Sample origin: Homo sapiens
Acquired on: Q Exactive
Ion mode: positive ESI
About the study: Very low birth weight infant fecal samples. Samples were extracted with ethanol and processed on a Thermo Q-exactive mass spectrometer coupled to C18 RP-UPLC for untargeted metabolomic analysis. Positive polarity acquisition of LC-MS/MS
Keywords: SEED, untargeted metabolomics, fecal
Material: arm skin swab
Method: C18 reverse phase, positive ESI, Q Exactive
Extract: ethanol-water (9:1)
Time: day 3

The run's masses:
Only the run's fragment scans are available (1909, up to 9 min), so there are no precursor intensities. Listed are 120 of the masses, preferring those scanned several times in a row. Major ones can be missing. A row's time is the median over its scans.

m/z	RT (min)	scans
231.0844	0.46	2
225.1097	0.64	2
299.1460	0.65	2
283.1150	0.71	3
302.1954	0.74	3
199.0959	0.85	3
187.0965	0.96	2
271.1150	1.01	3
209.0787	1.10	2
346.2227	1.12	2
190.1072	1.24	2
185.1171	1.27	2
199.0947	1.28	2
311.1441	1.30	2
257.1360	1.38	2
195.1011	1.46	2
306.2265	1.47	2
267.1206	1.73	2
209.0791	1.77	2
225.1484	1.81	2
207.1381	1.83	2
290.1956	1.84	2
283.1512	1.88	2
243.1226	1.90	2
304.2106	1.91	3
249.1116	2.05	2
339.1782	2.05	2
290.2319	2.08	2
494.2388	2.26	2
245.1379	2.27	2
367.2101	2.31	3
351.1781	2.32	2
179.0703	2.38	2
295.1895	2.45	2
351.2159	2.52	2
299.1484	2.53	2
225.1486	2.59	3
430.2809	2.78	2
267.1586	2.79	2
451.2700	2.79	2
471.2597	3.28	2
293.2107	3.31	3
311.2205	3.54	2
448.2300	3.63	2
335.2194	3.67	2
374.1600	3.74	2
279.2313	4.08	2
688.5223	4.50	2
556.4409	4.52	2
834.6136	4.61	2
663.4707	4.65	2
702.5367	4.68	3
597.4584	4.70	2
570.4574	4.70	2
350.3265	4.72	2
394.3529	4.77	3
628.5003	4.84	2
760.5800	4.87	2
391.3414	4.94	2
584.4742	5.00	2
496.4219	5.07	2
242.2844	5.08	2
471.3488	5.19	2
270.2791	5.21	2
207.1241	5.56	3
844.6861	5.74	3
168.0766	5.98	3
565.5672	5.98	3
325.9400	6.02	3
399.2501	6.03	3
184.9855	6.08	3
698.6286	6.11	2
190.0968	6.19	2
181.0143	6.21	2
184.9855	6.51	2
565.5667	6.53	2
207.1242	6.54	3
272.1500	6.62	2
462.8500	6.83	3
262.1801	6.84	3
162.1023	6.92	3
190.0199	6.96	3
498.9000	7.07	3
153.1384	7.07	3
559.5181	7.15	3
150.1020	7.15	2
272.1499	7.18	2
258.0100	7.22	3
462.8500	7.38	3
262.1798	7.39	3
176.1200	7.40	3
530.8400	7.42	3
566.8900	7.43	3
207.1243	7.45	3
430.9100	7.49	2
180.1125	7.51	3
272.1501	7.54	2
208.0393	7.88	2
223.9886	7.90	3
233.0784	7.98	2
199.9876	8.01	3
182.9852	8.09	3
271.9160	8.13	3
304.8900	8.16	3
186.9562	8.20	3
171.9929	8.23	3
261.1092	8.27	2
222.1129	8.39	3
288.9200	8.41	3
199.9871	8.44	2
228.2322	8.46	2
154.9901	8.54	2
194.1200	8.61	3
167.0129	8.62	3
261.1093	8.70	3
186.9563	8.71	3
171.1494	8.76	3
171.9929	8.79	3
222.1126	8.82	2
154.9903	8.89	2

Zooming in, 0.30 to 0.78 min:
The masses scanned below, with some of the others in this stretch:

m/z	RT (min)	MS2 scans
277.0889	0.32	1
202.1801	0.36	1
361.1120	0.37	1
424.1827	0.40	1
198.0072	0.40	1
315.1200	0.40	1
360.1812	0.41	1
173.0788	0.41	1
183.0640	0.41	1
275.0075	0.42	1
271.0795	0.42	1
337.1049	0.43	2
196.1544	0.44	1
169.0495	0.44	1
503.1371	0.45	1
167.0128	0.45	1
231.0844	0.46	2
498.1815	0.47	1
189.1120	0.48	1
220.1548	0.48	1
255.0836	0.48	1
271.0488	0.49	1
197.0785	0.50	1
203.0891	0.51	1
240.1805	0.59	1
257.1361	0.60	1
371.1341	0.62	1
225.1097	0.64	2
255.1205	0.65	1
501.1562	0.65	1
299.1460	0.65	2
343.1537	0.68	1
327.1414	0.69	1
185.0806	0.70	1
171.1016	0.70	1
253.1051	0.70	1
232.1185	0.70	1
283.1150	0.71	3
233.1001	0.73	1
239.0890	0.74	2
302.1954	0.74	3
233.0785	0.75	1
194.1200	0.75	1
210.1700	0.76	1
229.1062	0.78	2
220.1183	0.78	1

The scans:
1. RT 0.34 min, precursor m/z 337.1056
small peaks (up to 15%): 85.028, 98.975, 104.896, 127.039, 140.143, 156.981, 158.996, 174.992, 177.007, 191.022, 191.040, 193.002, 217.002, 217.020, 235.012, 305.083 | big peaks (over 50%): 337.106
Best ion formula, uncertain: C18H18NaO5+. This scan alone may not settle the call.

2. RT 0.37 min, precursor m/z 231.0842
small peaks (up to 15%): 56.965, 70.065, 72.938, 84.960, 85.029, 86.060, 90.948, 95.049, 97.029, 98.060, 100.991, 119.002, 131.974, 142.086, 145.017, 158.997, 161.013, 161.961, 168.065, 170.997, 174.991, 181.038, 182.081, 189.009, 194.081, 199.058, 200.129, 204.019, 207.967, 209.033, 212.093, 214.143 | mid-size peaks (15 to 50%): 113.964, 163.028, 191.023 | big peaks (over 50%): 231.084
Best ion formula, uncertain: C8H16NaO6+. This scan alone may not settle the call.

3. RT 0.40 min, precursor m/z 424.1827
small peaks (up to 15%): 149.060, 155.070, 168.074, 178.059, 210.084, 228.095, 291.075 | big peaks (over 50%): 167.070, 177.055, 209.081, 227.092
C17H30NO11+; most likely C17H26O11 as [M+NH4]+. No structure assigned. (p = 0.99).
Fragment ions: 149.060 = C9H9O2+; 167.070 = C9H11O3+; 177.055 = C10H9O3+; 209.081 = C11H13O4+; 227.092 = C11H15O5+
Chance of each structure for C17H26O11 [M+NH4]+: COc1cc(C(O)C(O)CO)cc(OC)c1OC1OC(CO)C(O)C(O)C1O: 15%; COc1cc(C(O)C(CO)OC2OC(CO)C(O)C(O)C2O)cc(OC)c1O: 13%; COc1cc(C(OC2OC(CO)C(O)C(O)C2O)C(O)CO)cc(OC)c1O: 12%; COc1cc(C(O)C(O)COC2OC(CO)C(O)C(O)C2O)cc(OC)c1O: 3%; none of these: 57%

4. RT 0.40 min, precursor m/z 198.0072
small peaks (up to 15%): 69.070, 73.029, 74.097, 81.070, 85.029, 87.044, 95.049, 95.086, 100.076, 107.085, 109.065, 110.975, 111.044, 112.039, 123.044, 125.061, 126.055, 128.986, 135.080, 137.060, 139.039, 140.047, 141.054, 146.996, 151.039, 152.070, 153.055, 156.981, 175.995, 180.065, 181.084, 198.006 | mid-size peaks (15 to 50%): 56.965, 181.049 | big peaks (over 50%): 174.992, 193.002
Likely metal adduct ion. (p = 0.53)

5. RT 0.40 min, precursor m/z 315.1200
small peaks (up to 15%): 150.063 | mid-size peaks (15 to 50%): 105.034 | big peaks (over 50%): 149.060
No annotation.

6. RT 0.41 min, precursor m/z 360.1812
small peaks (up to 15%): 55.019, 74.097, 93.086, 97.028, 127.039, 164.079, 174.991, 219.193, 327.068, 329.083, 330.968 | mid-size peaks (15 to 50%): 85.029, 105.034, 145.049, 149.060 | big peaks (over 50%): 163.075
Tentatively Di(propylene glycol) dibenzoate, CC(COCC(C)OC(=O)c1ccccc1)OC(=O)c1ccccc1 or a related isomer (C20H22O5, [M+NH4]+). (p = 0.59). Likely class: Benzene and substituted derivatives. This scan alone may not settle the call.
Fragment ions: 85.029 = C4H5O2+; 97.028 = C5H5O2+; 105.034 = C7H5O+; 127.039 = C6H7O3+; 145.049 = C6H9O4+; 149.060 = C9H9O2+; 163.075 = C10H11O2+
Chance of each structure for C20H22O5 [M+NH4]+: Di(propylene glycol) dibenzoate, CC(COCC(C)OC(=O)c1ccccc1)OC(=O)c1ccccc1: 26%; 2-(2-benzoyloxypropoxy)propyl benzoate, CC(COC(=O)c1ccccc1)OCC(C)OC(=O)c1ccccc1: 13%; 2-(1-benzoyloxypropan-2-yloxy)propyl benzoate, CC(COC(=O)c1ccccc1)OC(C)COC(=O)c1ccccc1: 7%; 3-(3-benzoyloxypropoxy)propyl benzoate, O=C(OCCCOCCCOC(=O)c1ccccc1)c1ccccc1: 4%; none of these: 50%

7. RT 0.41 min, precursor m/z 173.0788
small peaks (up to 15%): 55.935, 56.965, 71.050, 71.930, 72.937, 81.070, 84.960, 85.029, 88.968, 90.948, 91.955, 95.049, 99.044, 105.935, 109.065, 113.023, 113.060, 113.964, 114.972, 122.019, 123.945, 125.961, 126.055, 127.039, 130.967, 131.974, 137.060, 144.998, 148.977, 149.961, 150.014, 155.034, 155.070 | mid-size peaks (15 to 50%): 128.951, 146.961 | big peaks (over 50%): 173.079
Best ion formula, uncertain: C6H14NaO4+. This scan alone may not settle the call.

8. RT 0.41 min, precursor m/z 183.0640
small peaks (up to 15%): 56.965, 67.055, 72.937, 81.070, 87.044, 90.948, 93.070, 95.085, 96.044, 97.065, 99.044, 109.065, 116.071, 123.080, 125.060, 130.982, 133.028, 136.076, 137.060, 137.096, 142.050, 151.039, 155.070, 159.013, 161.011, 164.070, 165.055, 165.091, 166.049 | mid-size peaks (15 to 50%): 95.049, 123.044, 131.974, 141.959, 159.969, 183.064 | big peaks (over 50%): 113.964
Mass differences fit C2H4O2 to 123.044. Low-mass fragments fit 155.070 C8H11O3+, 125.060 C7H9O2+, 123.080 C8H11O+, 123.044 C7H7O2+, 95.085 C7H11+, 95.049 C6H7O+.

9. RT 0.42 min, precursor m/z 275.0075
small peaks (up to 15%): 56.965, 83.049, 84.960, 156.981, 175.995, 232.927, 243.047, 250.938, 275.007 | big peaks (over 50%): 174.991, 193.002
Likely metal adduct ion. (p = 0.89)

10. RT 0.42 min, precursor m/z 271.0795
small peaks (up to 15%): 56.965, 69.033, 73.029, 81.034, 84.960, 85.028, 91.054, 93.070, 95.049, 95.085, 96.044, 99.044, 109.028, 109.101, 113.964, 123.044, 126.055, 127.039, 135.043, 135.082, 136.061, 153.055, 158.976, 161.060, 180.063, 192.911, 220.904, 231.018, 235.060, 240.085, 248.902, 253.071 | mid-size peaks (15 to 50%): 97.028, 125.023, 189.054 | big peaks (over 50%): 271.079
Low-mass fragments fit 153.055 C8H9O3+, 127.039 C6H7O3+, 126.055 C6H8NO2+, 125.023 C6H5O3+, 123.044 C7H7O2+, 109.101 C8H13+, 109.028 C6H5O2+, 99.044 C5H7O2+, 97.028 C5H5O2+, 96.044 C5H6NO+, 95.085 C7H11+, 95.049 C6H7O+, 93.070 C7H9+, 91.054 C7H7+, 85.028 C4H5O2+, 81.034 C5H5O+, 73.029 C3H5O2+, 69.033 C4H5O+. Often a marker: 91.054 (benzyl or tropylium); isomers are possible.

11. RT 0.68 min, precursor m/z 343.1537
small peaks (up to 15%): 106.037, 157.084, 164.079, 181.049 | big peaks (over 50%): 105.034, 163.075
Tentatively Di(propylene glycol) dibenzoate, CC(COCC(C)OC(=O)c1ccccc1)OC(=O)c1ccccc1 (C20H22O5, [M+H]+). (p = 0.61). Likely class: Benzene and substituted derivatives.
Fragment ions: 105.034 = C7H5O+; 163.075 = C10H11O2+
Chance of each structure for C20H22O5 [M+H]+: Di(propylene glycol) dibenzoate, CC(COCC(C)OC(=O)c1ccccc1)OC(=O)c1ccccc1: 61%; 2-(2-benzoyloxypropoxy)propyl benzoate, CC(COC(=O)c1ccccc1)OCC(C)OC(=O)c1ccccc1: 11%; 3-(3-benzoyloxypropoxy)propyl benzoate, O=C(OCCCOCCCOC(=O)c1ccccc1)c1ccccc1: 10%; 2-(1-benzoyloxypropan-2-yloxy)propyl benzoate, CC(COC(=O)c1ccccc1)OC(C)COC(=O)c1ccccc1: 9%; none of these: 9%

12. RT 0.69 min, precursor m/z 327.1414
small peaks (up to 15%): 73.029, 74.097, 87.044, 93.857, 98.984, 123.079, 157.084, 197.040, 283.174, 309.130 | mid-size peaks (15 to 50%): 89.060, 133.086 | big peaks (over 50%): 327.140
Best ion formula, uncertain: C14H24NaO7+. This spectrum alone may not be enough to confirm it. (p = 0.60).
Fragment ions: 73.029 = C3H5O2+; 87.044 = C4H7O2+; 89.060 = C4H9O2+; 133.086 = C6H13O3+; 157.084 = C6H14NaO3+; 309.130 = C14H22NaO6+ loss of H2O; 327.140 = C14H24NaO7+ precursor

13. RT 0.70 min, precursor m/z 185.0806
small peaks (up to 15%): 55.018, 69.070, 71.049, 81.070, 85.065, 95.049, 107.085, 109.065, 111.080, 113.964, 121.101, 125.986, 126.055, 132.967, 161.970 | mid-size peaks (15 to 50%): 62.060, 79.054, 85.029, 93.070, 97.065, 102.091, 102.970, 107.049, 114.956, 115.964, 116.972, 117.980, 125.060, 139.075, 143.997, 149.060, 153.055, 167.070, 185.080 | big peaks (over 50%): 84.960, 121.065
C9H13O4+; most likely C9H12O4 as [M+H]+. No structure assigned. (p = 0.78).
Fragment ions: 55.018 = C3H3O+; 69.070 = C5H9+; 71.049 = C4H7O+; 79.054 = C6H7+; 81.070 = C6H9+; 85.029 = C4H5O2+; 85.065 = C5H9O+; 93.070 = C7H9+ loss of C2H4O4; 95.049 = C6H7O+ loss of C3H6O3; 97.065 = C6H9O+ loss of C3H4O3; 107.049 = C7H7O+ loss of C2H6O3; 107.085 = C8H11+ loss of CH2O4; 109.065 = C7H9O+ loss of C2H4O3; 111.080 = C7H11O+ loss of C2H2O3; 121.065 = C8H9O+ loss of CH2O2 + H2O; 125.060 = C7H9O2+ loss of C2H4O2; 139.075 = C8H11O2+ loss of CH2O2; 149.060 = C9H9O2+ loss of 2 H2O; 153.055 = C8H9O3+ loss of CH4O; 167.070 = C9H11O3+ loss of H2O; 185.080 = C9H13O4+ precursor

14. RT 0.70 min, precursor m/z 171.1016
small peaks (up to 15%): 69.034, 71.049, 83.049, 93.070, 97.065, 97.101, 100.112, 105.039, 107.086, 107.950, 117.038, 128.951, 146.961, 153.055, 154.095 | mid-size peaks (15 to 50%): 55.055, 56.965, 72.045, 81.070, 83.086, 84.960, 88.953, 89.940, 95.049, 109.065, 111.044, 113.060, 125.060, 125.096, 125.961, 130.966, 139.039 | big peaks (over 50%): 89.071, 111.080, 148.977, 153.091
C9H15O3+; most likely C9H14O3 as [M+H]+. No structure assigned. (p = 0.98).
Fragment ions: 55.055 = C4H7+; 69.034 = C4H5O+; 71.049 = C4H7O+; 81.070 = C6H9+ loss of C3H6O3; 83.049 = C5H7O+ loss of C4H8O2; 83.086 = C6H11+ loss of C3H4O3; 93.070 = C7H9+ loss of C2H6O3; 95.049 = C6H7O+ loss of C3H8O2; 97.065 = C6H9O+ loss of C3H6O2; 97.101 = C7H13+ loss of C2H2O3; 107.086 = C8H11+ loss of CH2O2 + H2O; 109.065 = C7H9O+ loss of C2H6O2; 111.044 = C6H7O2+ loss of C3H8O; 111.080 = C7H11O+ loss of C2H4O2; 113.060 = C6H9O2+ loss of C3H6O; 125.060 = C7H9O2+ loss of C2H6O; 125.096 = C8H13O+ loss of CH2O2; 153.091 = C9H13O2+ loss of H2O

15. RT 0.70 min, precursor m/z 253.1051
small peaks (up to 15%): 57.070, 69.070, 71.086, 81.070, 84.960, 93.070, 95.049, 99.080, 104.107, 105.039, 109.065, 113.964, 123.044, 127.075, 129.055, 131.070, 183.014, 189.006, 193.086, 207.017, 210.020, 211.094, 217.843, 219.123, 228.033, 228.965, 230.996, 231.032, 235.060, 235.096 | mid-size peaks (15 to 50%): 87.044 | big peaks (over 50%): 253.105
Best ion formula, uncertain: C11H18NaO5+. This scan alone may not settle the call. (p = 0.73).
Fragment ions: 57.070 = C4H9+; 69.070 = C5H9+; 71.086 = C5H11+; 81.070 = C6H9+; 87.044 = C4H7O2+; 93.070 = C7H9+; 95.049 = C6H7O+; 99.080 = C6H11O+; 109.065 = C7H9O+; 123.044 = C7H7O2+; 127.075 = C7H11O2+; 129.055 = C6H9O3+; 131.070 = C6H11O3+; 193.086 = C11H13O3+; 211.094 = C9H16NaO4+ loss of C2H2O; 253.105 = C11H18NaO5+ precursor

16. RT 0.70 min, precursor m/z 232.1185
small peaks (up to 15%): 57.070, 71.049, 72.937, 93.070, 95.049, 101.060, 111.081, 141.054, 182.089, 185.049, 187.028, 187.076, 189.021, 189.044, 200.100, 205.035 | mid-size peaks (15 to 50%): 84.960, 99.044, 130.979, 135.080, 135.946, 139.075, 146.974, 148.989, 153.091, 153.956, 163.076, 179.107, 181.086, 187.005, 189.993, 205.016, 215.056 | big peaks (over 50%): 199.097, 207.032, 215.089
Best ion formula, uncertain: C10H18NO5+. This scan alone may not settle the call. Some main peaks are unassigned, so the spectrum may be mixed.

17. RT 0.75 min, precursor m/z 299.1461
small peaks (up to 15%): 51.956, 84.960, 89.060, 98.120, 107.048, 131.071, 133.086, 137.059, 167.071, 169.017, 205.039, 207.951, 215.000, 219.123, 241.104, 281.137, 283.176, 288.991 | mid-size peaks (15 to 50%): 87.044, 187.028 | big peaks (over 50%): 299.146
Best ion formula, uncertain: C13H24NaO6+. This scan alone may not settle the call.

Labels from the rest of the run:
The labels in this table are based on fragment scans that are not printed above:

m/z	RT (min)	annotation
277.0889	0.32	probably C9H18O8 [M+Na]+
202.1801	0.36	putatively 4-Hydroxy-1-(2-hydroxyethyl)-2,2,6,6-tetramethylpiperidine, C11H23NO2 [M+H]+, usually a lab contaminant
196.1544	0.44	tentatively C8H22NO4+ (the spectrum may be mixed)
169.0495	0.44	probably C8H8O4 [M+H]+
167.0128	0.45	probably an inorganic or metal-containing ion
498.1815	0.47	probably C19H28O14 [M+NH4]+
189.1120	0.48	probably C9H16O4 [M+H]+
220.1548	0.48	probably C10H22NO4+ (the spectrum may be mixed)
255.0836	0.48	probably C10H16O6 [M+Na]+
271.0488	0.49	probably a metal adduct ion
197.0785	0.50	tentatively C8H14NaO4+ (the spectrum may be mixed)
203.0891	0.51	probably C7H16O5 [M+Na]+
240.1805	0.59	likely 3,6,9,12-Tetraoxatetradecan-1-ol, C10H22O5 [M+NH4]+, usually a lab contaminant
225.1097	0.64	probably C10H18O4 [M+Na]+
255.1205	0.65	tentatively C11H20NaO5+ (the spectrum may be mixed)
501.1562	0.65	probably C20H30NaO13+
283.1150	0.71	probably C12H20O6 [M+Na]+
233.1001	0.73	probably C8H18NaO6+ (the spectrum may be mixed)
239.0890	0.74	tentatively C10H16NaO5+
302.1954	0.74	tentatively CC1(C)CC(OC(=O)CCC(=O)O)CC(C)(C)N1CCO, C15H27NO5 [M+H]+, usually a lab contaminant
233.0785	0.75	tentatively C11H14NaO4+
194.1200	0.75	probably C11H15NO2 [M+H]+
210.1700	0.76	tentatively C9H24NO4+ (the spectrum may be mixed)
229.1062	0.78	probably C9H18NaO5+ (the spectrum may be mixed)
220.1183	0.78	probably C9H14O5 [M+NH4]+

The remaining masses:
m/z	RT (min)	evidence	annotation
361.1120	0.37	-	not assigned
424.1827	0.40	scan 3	probably C17H26O11 [M+NH4]+
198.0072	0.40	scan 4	probably a metal adduct ion
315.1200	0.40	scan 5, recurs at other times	not assigned (perhaps background, or a peak's tail)
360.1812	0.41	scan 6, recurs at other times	tentatively Di(propylene glycol) dibenzoate or an isomer, C20H22O5 [M+NH4]+, usually a lab contaminant (perhaps background, or a peak's tail)
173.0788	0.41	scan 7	tentatively C6H14NaO4+
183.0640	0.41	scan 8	not assigned
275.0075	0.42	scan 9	probably a metal adduct ion
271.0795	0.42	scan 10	not assigned
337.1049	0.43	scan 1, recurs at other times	tentatively C18H18NaO5+ (perhaps background, or a peak's tail)
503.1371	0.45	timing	probably [M+Na]+ of the molecule that gives 498.1815 (C19H28O14)
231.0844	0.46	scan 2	tentatively C8H16NaO6+
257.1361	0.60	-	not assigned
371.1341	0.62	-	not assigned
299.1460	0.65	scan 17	tentatively C13H24NaO6+
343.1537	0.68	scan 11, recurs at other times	tentatively Di(propylene glycol) dibenzoate, C20H22O5 [M+H]+, usually a lab contaminant (perhaps background, or a peak's tail)
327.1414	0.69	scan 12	tentatively C14H24NaO7+
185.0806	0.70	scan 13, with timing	probably [M+H-H2O]+ of the molecule that gives 220.1183 (C9H14O5)
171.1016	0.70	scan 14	probably C9H14O3 [M+H]+
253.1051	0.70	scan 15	tentatively C11H18NaO5+
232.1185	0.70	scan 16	tentatively C10H18NO5+ (the spectrum may be mixed)

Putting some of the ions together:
- At 0.47 min, 2 masses probably come from one molecule, C19H28O14: 498.1815 [M+NH4]+ and 503.1371 [M+Na]+.
- At 0.78 min, 2 masses probably come from one molecule, C9H14O5: 220.1183 [M+NH4]+ and 185.0806 [M+H-H2O]+.